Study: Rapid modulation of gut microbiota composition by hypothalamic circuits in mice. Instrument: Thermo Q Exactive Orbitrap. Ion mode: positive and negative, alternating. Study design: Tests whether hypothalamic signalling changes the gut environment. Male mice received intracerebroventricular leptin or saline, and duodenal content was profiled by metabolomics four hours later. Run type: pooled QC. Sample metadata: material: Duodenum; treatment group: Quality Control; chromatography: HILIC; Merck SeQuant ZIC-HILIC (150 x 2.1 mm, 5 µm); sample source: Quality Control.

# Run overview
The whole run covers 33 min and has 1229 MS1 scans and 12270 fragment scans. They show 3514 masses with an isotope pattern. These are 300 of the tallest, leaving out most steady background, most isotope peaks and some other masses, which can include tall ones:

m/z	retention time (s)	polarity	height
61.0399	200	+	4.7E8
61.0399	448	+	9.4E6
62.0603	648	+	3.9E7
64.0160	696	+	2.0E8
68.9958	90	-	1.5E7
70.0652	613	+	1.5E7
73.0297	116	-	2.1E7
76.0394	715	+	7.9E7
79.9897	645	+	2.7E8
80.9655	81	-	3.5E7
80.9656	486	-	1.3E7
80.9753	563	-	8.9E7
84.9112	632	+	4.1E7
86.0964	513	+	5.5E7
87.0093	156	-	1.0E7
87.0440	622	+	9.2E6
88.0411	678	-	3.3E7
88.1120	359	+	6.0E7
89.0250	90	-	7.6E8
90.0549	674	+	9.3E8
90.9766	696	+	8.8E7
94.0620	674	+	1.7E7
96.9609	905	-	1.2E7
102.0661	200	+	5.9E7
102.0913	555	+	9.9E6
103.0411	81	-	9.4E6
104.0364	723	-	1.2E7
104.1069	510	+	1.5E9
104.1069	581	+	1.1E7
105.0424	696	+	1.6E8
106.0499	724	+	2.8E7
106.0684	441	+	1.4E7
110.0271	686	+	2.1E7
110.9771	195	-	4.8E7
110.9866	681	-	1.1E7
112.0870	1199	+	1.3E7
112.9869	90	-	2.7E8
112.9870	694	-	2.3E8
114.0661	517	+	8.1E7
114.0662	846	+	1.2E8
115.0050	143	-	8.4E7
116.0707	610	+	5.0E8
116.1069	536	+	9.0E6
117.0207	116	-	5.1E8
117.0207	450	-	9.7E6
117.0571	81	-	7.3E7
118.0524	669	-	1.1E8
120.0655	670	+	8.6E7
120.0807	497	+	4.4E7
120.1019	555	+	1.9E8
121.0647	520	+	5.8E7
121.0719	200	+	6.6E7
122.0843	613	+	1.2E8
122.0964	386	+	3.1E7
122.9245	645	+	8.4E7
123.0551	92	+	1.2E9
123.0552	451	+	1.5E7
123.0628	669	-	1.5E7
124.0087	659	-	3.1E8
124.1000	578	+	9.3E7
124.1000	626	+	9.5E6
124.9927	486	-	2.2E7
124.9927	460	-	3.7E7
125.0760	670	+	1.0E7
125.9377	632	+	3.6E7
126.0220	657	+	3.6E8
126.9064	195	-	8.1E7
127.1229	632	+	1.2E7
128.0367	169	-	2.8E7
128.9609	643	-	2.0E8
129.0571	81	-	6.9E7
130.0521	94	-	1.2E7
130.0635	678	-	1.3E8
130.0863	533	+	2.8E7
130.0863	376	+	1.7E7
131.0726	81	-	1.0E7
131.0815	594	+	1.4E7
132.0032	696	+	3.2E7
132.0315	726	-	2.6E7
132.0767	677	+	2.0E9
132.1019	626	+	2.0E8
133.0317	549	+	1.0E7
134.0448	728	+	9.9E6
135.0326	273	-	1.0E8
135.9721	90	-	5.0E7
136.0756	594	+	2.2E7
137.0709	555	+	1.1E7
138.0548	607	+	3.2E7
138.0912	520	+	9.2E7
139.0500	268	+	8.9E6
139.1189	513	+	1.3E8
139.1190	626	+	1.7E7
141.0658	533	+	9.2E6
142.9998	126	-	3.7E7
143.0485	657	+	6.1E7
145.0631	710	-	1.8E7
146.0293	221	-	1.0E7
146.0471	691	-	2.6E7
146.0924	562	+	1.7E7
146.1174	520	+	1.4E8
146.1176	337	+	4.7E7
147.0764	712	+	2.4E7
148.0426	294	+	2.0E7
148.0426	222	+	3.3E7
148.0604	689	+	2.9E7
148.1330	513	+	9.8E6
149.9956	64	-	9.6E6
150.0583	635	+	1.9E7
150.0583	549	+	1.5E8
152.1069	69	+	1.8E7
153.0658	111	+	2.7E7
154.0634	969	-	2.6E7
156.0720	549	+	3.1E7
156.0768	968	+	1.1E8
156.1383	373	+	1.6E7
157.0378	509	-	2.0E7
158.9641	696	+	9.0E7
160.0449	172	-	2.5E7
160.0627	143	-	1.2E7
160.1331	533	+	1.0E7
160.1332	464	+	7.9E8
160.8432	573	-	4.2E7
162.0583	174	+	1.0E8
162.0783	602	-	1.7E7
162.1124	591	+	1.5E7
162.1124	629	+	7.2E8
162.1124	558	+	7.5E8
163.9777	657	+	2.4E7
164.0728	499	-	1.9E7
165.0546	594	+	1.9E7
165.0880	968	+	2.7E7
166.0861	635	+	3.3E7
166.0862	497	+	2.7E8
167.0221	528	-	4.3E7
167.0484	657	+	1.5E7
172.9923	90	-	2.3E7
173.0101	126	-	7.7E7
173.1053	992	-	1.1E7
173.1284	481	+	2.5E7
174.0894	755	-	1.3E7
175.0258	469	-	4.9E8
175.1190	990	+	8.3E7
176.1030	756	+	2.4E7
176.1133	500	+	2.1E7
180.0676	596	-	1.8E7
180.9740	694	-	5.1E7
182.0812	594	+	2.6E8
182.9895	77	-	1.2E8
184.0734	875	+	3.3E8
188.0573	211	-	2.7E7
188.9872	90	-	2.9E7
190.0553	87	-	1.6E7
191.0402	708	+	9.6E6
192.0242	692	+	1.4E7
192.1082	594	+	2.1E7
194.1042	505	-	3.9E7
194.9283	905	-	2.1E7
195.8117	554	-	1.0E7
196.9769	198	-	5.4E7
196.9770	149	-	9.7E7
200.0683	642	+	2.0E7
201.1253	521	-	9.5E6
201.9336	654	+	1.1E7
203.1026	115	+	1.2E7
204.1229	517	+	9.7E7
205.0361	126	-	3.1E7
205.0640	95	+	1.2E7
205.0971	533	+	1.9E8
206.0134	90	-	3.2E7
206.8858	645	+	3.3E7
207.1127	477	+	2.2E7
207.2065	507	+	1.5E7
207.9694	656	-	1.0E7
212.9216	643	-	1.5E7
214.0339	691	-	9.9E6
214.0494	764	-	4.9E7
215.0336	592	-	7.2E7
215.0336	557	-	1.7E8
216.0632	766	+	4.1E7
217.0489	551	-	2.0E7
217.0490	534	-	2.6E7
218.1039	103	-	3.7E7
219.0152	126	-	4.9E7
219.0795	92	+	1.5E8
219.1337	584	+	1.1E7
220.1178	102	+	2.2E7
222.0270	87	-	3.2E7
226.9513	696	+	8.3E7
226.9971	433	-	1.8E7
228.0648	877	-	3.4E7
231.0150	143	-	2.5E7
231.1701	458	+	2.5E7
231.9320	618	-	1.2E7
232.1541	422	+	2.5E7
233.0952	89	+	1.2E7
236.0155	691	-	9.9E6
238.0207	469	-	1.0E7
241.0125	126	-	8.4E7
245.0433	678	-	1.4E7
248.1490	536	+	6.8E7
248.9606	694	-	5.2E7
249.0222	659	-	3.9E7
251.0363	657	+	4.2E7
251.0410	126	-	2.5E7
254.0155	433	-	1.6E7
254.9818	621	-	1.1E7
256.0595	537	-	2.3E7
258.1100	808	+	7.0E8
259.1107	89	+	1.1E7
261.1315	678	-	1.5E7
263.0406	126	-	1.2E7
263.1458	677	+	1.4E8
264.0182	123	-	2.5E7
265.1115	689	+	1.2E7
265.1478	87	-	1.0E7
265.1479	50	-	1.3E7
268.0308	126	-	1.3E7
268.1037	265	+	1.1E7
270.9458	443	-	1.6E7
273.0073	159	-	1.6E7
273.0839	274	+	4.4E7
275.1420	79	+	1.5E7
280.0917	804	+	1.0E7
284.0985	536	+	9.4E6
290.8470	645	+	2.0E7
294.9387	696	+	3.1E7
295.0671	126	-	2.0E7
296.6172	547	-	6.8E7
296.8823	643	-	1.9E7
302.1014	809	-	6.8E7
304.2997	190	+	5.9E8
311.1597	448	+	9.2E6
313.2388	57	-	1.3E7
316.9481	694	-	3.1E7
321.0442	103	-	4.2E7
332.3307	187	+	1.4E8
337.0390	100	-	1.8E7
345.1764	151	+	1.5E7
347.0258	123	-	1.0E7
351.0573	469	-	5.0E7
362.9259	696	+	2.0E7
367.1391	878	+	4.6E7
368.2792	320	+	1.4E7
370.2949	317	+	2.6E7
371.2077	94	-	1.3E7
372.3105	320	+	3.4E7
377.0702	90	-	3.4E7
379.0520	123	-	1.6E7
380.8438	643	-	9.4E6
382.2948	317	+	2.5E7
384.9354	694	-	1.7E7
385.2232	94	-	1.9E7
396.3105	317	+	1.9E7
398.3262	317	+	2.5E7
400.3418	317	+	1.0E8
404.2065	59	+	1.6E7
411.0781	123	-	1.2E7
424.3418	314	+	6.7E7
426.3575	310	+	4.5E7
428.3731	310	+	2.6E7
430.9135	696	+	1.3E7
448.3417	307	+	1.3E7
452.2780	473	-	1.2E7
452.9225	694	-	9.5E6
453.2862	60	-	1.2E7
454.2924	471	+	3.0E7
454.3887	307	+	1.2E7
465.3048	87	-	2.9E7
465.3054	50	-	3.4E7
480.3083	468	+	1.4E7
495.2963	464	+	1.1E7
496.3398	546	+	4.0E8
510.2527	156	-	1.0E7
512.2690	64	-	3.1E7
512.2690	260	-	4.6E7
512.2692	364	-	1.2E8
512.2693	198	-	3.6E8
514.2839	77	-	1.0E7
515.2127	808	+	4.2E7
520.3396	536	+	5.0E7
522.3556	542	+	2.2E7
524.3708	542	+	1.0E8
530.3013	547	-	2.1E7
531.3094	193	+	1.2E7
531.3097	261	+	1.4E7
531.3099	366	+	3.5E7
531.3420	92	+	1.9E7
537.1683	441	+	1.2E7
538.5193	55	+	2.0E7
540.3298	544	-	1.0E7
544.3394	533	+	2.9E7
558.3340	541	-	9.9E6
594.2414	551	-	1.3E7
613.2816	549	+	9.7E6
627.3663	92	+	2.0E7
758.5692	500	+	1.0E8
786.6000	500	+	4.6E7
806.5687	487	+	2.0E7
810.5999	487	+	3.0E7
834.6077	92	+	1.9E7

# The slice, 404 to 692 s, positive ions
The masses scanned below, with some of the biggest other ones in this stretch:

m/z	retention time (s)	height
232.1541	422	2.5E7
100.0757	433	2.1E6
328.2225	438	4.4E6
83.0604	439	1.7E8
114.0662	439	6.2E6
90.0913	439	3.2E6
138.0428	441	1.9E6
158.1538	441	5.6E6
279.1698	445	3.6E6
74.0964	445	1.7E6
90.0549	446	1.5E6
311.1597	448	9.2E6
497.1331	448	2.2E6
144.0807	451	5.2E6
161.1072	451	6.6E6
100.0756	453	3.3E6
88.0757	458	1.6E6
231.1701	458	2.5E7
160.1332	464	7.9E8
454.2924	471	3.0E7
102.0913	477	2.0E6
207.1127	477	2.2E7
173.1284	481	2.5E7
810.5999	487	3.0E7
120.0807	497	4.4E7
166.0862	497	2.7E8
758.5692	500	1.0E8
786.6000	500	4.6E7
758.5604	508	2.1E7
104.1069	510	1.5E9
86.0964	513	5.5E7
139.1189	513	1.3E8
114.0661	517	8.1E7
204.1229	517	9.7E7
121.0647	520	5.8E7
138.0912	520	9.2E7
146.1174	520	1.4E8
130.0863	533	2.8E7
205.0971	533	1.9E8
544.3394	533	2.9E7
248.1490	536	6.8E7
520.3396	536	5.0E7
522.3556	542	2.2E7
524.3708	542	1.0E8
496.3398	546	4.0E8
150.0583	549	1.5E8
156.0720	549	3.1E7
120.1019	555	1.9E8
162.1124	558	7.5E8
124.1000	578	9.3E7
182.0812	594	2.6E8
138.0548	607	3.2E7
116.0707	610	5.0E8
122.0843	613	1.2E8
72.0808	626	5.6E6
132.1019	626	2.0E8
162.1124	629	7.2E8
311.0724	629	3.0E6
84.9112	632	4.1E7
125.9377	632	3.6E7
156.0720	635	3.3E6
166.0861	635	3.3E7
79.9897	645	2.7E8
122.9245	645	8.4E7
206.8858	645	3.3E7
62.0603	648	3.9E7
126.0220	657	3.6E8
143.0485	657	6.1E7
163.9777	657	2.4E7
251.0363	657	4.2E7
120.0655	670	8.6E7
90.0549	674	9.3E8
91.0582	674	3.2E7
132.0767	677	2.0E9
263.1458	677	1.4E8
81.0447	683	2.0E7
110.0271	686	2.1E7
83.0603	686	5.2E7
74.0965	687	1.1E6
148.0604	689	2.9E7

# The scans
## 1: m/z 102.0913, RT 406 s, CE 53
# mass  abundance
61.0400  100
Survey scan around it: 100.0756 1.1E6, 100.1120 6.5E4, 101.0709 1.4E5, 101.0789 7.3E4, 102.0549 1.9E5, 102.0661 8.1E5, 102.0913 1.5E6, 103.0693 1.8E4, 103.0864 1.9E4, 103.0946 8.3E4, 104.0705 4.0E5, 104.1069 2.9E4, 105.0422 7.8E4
Best ion formula, uncertain: C5H12NO+. Much of the strong signal is not assigned to this ion.

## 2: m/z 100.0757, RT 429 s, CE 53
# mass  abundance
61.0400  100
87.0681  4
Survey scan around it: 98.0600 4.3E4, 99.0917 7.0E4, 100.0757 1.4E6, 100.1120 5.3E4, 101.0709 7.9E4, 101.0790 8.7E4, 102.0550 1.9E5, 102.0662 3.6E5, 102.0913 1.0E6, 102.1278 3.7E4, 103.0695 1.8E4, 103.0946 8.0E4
The ion is C5H10NO+. Much of the strong signal is not assigned to this ion.

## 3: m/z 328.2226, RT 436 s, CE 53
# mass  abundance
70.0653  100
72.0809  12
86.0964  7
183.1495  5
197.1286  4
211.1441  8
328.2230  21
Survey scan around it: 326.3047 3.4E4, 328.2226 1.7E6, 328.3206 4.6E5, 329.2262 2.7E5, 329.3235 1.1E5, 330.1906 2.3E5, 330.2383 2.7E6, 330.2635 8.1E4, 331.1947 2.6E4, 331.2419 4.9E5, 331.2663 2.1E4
C16H30N3O4+; most likely C16H29N3O4 as [M+H]+. No structure assigned. (p = 0.91).
Chance of each structure for C16H29N3O4 [M+H]+: Ile-Pro-Val, CCC(C)C(N)C(=O)N1CCCC1C(=O)NC(C(=O)O)C(C)C 28%; Leu-Pro-Val, CC(C)CC(N)C(=O)N1CCCC1C(=O)NC(C(=O)O)C(C)C 10%; CCC(C)C(NC(=O)C1CCCN1C(=O)C(N)C(C)C)C(=O)O 3%; not listed 59%
Assigned peaks: m/z 328.2230 precursor; m/z 211.1441 C11H19N2O2+ (loss of C5H11NO2); m/z 197.1286 C10H17N2O2+ (loss of C6H13NO2); m/z 183.1495 C10H19N2O+ (loss of C6H11NO3); m/z 86.0964 C5H12N+; m/z 72.0809 C4H10N+; m/z 70.0653 C4H8N+

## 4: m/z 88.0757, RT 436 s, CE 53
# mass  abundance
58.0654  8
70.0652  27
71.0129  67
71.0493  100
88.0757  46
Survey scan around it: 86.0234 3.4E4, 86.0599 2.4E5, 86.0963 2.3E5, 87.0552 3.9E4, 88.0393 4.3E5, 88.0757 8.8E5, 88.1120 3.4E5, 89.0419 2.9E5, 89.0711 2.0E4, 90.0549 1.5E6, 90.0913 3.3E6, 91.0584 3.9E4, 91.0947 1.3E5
C4H10NO+; most likely C4H9NO as [M+H]+. No structure assigned. (p = 0.77).
Chance of each structure for C4H9NO [M+H]+: Isobutyramide, CC(C)C(N)=O 33%; Butyramide, CCCC(N)=O 12%; 2-ethyloxiran-2-amine, CCC1(N)CO1 8%; 1-amino-2-methylprop-2-en-1-ol, C=C(C)C(N)O 8%; not listed 39%
Assigned peaks: m/z 88.0757 precursor; m/z 71.0493 C4H7O+ (loss of NH3); m/z 70.0652 C4H8N+ (loss of H2O); m/z 58.0654 C3H8N+ (loss of CH2O)

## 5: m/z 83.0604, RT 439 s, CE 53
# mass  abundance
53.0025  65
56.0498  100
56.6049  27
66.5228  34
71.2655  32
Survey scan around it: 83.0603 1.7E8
C4H7N2+; most likely C4H6N2 as [M+H]+. No structure assigned. Much of the strong signal is not assigned to this ion.

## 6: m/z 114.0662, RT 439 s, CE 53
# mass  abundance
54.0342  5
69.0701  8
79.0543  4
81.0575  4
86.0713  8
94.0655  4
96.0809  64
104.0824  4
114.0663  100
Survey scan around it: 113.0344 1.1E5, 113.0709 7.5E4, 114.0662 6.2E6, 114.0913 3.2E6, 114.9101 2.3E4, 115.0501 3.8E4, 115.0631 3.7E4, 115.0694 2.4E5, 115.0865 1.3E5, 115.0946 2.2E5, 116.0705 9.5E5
The ion is C4H8N3O+.

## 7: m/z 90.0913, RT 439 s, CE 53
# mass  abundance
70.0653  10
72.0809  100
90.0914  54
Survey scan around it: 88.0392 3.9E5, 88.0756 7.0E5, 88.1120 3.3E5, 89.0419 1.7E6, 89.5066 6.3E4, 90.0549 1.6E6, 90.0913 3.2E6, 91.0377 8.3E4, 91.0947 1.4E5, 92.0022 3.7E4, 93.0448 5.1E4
[M+H]+ of C4H11NO, probably Dimethylethanolamine, CN(C)CCO. (p = 0.77).
Chance of each structure for C4H11NO [M+H]+: Dimethylethanolamine, CN(C)CCO 77%; not listed 23%
Assigned peaks: m/z 90.0914 precursor; m/z 72.0809 C4H10N+ (loss of H2O)

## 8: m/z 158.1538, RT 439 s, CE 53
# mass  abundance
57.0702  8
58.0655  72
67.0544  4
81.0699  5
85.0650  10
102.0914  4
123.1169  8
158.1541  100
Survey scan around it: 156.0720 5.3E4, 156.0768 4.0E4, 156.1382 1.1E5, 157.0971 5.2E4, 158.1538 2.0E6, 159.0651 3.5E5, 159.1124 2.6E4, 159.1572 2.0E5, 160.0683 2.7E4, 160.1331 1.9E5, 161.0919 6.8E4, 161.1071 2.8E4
[M+H]+ of C9H19NO, probably 2,2,6,6-Tetramethyl-4-piperidinol, CC1(C)CC(O)CC(C)(C)N1. (p = 0.76).
Chance of each structure for C9H19NO [M+H]+: 2,2,6,6-Tetramethyl-4-piperidinol, CC1(C)CC(O)CC(C)(C)N1 76%; not listed 24%
Assigned peaks: m/z 158.1541 precursor; m/z 123.1169 C9H15+ (loss of H2O + NH3); m/z 102.0914 C5H12NO+ (loss of C4H8); m/z 85.0650 C5H9O+ (loss of C4H11N); m/z 81.0699 C6H9+; m/z 67.0544 C5H7+; m/z 58.0655 C3H8N+ (loss of C6H12O); m/z 57.0702 C4H9+ (loss of C5H11NO)

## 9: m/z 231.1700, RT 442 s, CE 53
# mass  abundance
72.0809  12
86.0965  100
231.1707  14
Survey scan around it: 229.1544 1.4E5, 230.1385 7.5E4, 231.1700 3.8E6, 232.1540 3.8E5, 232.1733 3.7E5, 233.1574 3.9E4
Tentatively H-Ile-Val-OH, CCC(C)C(N)C(=O)NC(C(=O)O)C(C)C or a related isomer (C11H22N2O3, [M+H]+). (p = 0.52). Class: Carboxylic acids and derivatives.
Assigned peaks: m/z 231.1707 precursor; m/z 86.0965 C5H12N+ (loss of C6H11NO3); m/z 72.0809 C4H10N+ (loss of C7H13NO3)

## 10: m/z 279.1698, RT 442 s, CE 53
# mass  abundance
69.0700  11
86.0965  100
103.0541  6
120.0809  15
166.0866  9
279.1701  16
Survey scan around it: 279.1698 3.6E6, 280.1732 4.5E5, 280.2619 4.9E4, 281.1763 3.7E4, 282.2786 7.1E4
[M+H]+ of C15H22N2O3; probably H-Ile-Phe, CCC(C)C(N)C(=O)NC(Cc1ccccc1)C(=O)O or a near isomer. (p = 0.75).
Assigned peaks: m/z 279.1701 precursor; m/z 166.0866 C9H12NO2+ (loss of C6H11NO); m/z 120.0809 C8H10N+ (loss of C7H13NO3); m/z 103.0541 C8H7+ (loss of C7H16N2O3); m/z 86.0965 C5H12N+ (loss of C10H11NO3); m/z 69.0700 C5H9+

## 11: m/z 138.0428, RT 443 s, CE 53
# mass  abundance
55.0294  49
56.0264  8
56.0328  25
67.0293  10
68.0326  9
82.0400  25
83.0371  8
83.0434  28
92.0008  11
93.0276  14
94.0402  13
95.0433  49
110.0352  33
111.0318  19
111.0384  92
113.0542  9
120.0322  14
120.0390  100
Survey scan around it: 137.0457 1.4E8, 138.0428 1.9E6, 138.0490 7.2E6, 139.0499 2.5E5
Low-mass fragments fit 110.0352 C4H4N3O+, 94.0402 C4H4N3+, 82.0400 C3H4N3+, 67.0293 C3H3N2+, 55.0294 C2H3N2+. No formula scored well. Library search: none. The spectrum may be mixed.

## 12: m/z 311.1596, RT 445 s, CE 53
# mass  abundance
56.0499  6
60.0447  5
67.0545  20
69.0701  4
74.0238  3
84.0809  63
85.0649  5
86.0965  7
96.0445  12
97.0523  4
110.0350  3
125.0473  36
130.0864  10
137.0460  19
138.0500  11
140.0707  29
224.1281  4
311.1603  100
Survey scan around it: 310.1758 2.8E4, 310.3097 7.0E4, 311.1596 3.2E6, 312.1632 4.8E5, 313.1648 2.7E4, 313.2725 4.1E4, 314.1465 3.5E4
C15H23N2O5+; most likely C15H22N2O5 as [M+H]+. No structure assigned. (p = 0.84). Class: Carboxylic acids and derivatives. A better scan would help confirm this.
Assigned peaks: m/z 311.1603 precursor; m/z 224.1281 C12H18NO3+ (loss of C3H5NO2); m/z 140.0707 C7H10NO2+ (loss of C8H13NO3); m/z 130.0864 C6H12NO2+ (loss of C9H11NO3); m/z 125.0473 C6H7NO2+•; m/z 96.0445 C5H6NO+; m/z 86.0965 C5H12N+; m/z 85.0649 C5H9O+; m/z 84.0809 C5H10N+; m/z 74.0238 C2H4NO2+; m/z 69.0701 C5H9+; m/z 67.0545 C5H7+; m/z 60.0447 C2H6NO+; m/z 56.0499 C3H6N+

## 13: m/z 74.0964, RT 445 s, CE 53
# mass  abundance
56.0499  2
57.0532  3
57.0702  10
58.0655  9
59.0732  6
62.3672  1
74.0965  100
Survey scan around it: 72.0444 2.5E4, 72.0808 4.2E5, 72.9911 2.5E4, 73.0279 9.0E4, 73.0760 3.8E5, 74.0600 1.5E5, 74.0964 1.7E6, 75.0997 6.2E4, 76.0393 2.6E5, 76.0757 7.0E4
The ion is C4H12N+. (p = 1.00). Class: Organonitrogen compounds.
Assigned peaks: m/z 74.0965 precursor; m/z 58.0655 C3H8N+ (loss of CH4); m/z 57.0702 C4H9+ (loss of NH3)

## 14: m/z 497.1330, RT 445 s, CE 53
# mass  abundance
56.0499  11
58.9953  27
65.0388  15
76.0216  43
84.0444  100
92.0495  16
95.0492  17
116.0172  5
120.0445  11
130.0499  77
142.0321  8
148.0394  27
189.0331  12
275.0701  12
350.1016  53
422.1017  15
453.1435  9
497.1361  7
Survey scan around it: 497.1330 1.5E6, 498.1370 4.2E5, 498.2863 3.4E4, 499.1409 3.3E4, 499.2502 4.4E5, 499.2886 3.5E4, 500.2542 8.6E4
C20H25N4O9S+; most likely C20H24N4O9S as [M+H]+. No structure assigned. (p = 0.78).
Assigned peaks: m/z 497.1361 precursor; m/z 453.1435 C19H25N4O7S+ (loss of CO2); m/z 422.1017 C18H20N3O7S+ (loss of C2H5NO2); m/z 350.1016 C12H20N3O7S+ (loss of C8H5NO2); m/z 148.0394 C8H6NO2+; m/z 142.0321 C6H8NOS+; m/z 130.0499 C5H8NO3+; m/z 120.0445 C7H6NO+; m/z 116.0172 C4H6NOS+; m/z 95.0492 C6H7O+; m/z 92.0495 C6H6N+; m/z 84.0444 C4H6NO+; m/z 76.0216 C2H6NS+; m/z 65.0388 C5H5+; m/z 58.9953 C2H3S+; m/z 56.0499 C3H6N+

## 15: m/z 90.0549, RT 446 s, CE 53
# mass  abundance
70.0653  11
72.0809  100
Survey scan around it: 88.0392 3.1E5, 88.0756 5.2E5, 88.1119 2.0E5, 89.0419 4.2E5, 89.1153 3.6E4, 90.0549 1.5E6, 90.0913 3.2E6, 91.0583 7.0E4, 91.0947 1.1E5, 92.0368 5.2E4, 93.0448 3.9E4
The ion is C3H8NO2+. Much of the strong signal is not assigned to this ion. The spectrum may be mixed.

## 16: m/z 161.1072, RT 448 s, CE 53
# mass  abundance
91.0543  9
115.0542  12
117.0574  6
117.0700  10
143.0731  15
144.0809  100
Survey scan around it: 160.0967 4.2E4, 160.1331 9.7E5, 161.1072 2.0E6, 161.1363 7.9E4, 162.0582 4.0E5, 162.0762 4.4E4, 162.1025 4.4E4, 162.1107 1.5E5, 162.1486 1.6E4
[M+H]+, C10H12N2, c1cccc2c(CCN)c[nH]c12, Tryptamine [level 2].
Assigned peaks: m/z 144.0809 C10H10N+ (loss of NH3); m/z 143.0731 C10H9N+•; m/z 117.0700 C9H9+ (loss of CH4N2); m/z 115.0542 C9H7+ (loss of CH6N2); m/z 91.0543 C7H7+ (loss of C3H6N2)

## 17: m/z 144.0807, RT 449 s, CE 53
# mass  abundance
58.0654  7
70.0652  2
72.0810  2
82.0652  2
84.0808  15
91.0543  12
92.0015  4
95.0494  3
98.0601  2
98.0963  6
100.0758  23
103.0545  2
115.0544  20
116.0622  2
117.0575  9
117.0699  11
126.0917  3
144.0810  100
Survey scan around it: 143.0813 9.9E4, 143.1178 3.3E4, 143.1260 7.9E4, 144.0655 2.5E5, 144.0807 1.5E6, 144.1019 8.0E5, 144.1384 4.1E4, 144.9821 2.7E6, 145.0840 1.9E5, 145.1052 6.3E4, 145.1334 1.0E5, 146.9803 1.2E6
Elutes with scan 16, and the two masses fit one molecule, C10H12N2, as [M+H]+ there and [M+H-NH3]+ here. That would make the ion C10H10N+.

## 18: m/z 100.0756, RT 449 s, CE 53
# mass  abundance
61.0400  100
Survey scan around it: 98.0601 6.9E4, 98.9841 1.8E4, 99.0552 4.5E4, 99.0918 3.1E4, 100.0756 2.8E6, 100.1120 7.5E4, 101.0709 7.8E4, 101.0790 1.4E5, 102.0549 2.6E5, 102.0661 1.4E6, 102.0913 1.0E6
Best ion formula, uncertain: C5H10NO+. Much of the strong signal is not assigned to this ion.

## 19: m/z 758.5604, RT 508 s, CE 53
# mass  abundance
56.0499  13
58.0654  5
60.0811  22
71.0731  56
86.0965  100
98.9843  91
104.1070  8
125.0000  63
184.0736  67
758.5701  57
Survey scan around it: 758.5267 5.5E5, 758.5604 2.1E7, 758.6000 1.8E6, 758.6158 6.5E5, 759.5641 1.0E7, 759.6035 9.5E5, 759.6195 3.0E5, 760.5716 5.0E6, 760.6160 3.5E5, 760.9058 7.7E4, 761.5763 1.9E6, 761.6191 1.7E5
Low-mass fragments fit 104.1070 C5H14NO+, 86.0965 C5H12N+, 60.0811 C3H10N+, 56.0499 C3H6N+. No formula scored well. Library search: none.

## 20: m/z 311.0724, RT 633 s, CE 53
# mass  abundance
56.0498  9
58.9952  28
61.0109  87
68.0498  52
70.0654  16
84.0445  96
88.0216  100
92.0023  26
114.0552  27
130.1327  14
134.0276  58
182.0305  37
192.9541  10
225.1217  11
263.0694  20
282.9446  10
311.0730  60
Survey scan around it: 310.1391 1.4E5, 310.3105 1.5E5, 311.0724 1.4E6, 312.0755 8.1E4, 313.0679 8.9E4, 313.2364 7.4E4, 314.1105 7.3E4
C10H19N2O5S2+; most likely C10H18N2O5S2 as [M+H]+. No structure assigned. (p = 0.84). Class: Carboxylic acids and derivatives.
Chance of each structure for C10H18N2O5S2 [M+H]+: CSCSCC(NC(=O)CCC(N)C(=O)O)C(=O)O (in silico) 22%; not listed 78%
Assigned peaks: m/z 311.0730 precursor; m/z 263.0694 C9H15N2O5S+ (loss of CH4S); m/z 182.0305 C5H12NO2S2+ (loss of C5H7NO3); m/z 134.0276 C4H8NO2S+ (loss of C6H11NO3S); m/z 114.0552 C5H8NO2+ (loss of C5H11NO3S2); m/z 88.0216 C3H6NS+; m/z 84.0445 C4H6NO+; m/z 70.0654 C4H8N+; m/z 68.0498 C4H6N+; m/z 61.0109 C2H5S+; m/z 58.9952 C2H3S+; m/z 56.0498 C3H6N+

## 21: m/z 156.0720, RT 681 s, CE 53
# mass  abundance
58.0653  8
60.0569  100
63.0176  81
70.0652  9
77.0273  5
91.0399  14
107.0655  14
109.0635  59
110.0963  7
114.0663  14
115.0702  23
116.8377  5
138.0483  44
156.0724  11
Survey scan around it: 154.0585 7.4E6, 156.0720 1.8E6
Low-mass fragments fit 110.0963 C7H12N+. No formula scored well. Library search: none.

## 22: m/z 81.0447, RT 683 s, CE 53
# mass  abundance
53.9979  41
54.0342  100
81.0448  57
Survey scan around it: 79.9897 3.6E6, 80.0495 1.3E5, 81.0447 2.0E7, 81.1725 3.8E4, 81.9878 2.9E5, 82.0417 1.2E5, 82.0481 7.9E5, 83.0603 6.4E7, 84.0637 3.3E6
C4H5N2+; most likely C4H4N2 as [M+H]+. No structure assigned. (p = 0.88).
Chance of each structure: Pyrimidine, c1cncnc1 as [M+H]+ 34%; 1H-imidazol-5-ylmethanol, OCc1cnc[nH]1 as [M+H-H2O]+ 7%; Pyrazine, c1cnccn1 as [M+H]+ 3%; not listed 56%
Assigned peaks: m/z 81.0448 precursor; m/z 54.0342 C3H4N+ (loss of HCN)

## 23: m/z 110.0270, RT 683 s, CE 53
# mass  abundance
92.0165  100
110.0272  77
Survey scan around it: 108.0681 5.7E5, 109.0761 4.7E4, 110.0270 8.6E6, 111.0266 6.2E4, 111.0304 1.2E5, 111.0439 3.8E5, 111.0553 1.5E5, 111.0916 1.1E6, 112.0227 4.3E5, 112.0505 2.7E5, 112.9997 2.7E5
[M+H]+ of C2H7NO2S, probably Hypotaurine, NCCS(=O)O. (p = 0.77).
Chance of each structure for C2H7NO2S [M+H]+: Hypotaurine, NCCS(=O)O 77%; not listed 23%
Assigned peaks: m/z 110.0272 precursor; m/z 92.0165 C2H6NOS+ (loss of H2O)

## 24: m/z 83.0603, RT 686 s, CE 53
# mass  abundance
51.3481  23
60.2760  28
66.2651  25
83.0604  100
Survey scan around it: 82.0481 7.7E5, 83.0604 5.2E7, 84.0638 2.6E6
The ion is C4H7N2+. A better scan would help confirm this.

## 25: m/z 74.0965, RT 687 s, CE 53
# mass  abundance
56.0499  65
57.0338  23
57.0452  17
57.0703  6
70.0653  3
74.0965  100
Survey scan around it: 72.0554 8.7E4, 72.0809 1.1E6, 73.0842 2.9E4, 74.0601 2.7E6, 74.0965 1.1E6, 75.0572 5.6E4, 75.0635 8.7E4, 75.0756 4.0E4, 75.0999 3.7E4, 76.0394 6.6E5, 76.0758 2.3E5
Best ion formula, uncertain: C4H12N+. The spectrum may be mixed.

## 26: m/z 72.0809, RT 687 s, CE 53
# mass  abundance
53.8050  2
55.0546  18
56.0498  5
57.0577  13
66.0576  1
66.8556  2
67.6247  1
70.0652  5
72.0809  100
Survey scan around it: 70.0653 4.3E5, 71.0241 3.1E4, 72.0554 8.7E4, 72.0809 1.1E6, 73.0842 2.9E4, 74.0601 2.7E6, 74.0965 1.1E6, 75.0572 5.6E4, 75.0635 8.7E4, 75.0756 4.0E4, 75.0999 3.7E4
The ion is C4H10N+. (p = 1.00).
Assigned peaks: m/z 72.0809 precursor; m/z 56.0498 C3H6N+ (loss of CH4); m/z 55.0546 C4H7+ (loss of NH3)

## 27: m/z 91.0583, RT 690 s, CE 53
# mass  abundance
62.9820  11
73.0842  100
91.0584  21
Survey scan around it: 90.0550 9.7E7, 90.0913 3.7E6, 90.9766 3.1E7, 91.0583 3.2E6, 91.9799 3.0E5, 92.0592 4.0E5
The ion is C3H8NO2+. What was isolated is the M+1 isotope of that ion. The spectrum may be mixed.

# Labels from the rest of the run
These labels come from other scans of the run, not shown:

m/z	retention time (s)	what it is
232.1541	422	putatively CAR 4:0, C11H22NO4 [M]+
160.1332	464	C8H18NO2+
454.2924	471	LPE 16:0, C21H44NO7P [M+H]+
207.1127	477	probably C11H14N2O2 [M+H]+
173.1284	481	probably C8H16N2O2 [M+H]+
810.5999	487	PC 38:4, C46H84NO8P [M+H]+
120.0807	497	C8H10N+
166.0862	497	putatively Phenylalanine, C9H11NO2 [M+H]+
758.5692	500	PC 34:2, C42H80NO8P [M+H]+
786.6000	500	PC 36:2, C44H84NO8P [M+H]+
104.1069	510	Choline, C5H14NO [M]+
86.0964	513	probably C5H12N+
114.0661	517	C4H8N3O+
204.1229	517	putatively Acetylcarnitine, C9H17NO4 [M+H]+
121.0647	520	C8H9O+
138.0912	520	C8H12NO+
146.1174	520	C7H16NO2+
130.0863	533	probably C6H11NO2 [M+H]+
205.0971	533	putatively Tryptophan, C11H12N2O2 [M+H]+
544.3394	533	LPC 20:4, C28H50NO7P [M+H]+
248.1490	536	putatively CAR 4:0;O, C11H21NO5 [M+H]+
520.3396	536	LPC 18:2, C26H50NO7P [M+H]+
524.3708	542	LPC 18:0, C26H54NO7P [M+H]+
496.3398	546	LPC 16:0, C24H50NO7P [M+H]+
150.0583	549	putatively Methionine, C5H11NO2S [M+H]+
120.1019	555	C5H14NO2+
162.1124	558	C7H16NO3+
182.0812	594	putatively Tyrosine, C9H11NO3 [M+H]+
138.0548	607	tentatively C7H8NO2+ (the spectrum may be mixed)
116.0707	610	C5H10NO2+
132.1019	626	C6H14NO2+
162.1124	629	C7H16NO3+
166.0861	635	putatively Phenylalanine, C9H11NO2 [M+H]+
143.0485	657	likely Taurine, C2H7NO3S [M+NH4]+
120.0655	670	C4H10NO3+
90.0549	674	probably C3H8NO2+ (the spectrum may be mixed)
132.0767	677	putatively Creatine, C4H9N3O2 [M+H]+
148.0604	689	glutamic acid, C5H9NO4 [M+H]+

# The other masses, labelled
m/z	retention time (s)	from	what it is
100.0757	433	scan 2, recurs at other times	probably C5H10NO+ (the spectrum may be mixed) (perhaps background, or a peak's tail)
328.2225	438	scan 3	probably C16H29N3O4 [M+H]+
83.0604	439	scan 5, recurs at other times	probably C4H6N2 [M+H]+ (the spectrum may be mixed) (perhaps background, or a peak's tail)
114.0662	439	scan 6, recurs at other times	probably C4H8N3O+ (perhaps background, or a peak's tail)
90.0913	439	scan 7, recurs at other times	likely Dimethylethanolamine, C4H11NO [M+H]+ (perhaps background, or a peak's tail)
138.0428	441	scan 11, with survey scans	probably an isotope peak of 137.0457
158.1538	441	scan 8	likely 2,2,6,6-Tetramethyl-4-piperidinol, C9H19NO [M+H]+, usually a lab contaminant
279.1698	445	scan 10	likely H-Ile-Phe or an isomer, C15H22N2O3 [M+H]+
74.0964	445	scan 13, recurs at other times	C4H12N+ (perhaps background, or a peak's tail)
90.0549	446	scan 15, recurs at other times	probably C3H8NO2+ (the spectrum may be mixed) (perhaps background, or a peak's tail)
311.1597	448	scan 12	probably C15H22N2O5 [M+H]+
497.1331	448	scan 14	probably C20H24N4O9S [M+H]+
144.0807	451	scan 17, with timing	probably [M+H-NH3]+ of the molecule that gives 161.1072 (putatively Tryptamine)
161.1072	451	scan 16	putatively Tryptamine, C10H12N2 [M+H]+
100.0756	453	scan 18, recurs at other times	tentatively C5H10NO+ (the spectrum may be mixed) (perhaps background, or a peak's tail)
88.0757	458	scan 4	probably C4H9NO [M+H]+
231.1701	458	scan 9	tentatively H-Ile-Val-OH or an isomer, C11H22N2O3 [M+H]+
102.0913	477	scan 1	tentatively C5H12NO+ (the spectrum may be mixed)
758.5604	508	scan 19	no label
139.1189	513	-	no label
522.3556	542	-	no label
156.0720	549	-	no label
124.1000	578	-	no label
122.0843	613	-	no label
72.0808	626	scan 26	C4H10N+
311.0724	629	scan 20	probably C10H18N2O5S2 [M+H]+
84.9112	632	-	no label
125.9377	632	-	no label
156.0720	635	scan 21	no label
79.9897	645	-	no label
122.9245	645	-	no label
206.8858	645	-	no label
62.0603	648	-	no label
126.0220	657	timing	probably [M+H]+ of the molecule that gives 143.0485 (likely Taurine)
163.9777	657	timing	probably [M+K]+ of the molecule that gives 143.0485 (likely Taurine)
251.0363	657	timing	probably [2M+H]+ of the molecule that gives 143.0485 (likely Taurine)
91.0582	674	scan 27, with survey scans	probably an isotope peak of 90.0549
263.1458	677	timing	probably [2M+H]+ of the molecule that gives 132.0767 (putatively Creatine)
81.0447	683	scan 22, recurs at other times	probably C4H4N2 [M+H]+ (perhaps background, or a peak's tail)
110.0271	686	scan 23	likely Hypotaurine, C2H7NO2S [M+H]+
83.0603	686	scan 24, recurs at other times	probably C4H7N2+ (perhaps background, or a peak's tail)
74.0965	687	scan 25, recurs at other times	tentatively C4H12N+ (the spectrum may be mixed) (perhaps background, or a peak's tail)

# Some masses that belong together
- At 451 s, 2 masses probably come from one molecule, putatively Tryptamine (C10H12N2): 161.1072 [M+H]+ and 144.0807 [M+H-NH3]+.
- At 657 s, 4 masses probably come from one molecule, likely Taurine (C2H7NO3S): 143.0485 [M+NH4]+, 126.0220 [M+H]+, 163.9777 [M+K]+ and 251.0363 [2M+H]+.
- At 677 s, 2 masses probably come from one molecule, putatively Creatine (C4H9N3O2): 132.0767 [M+H]+ and 263.1458 [2M+H]+.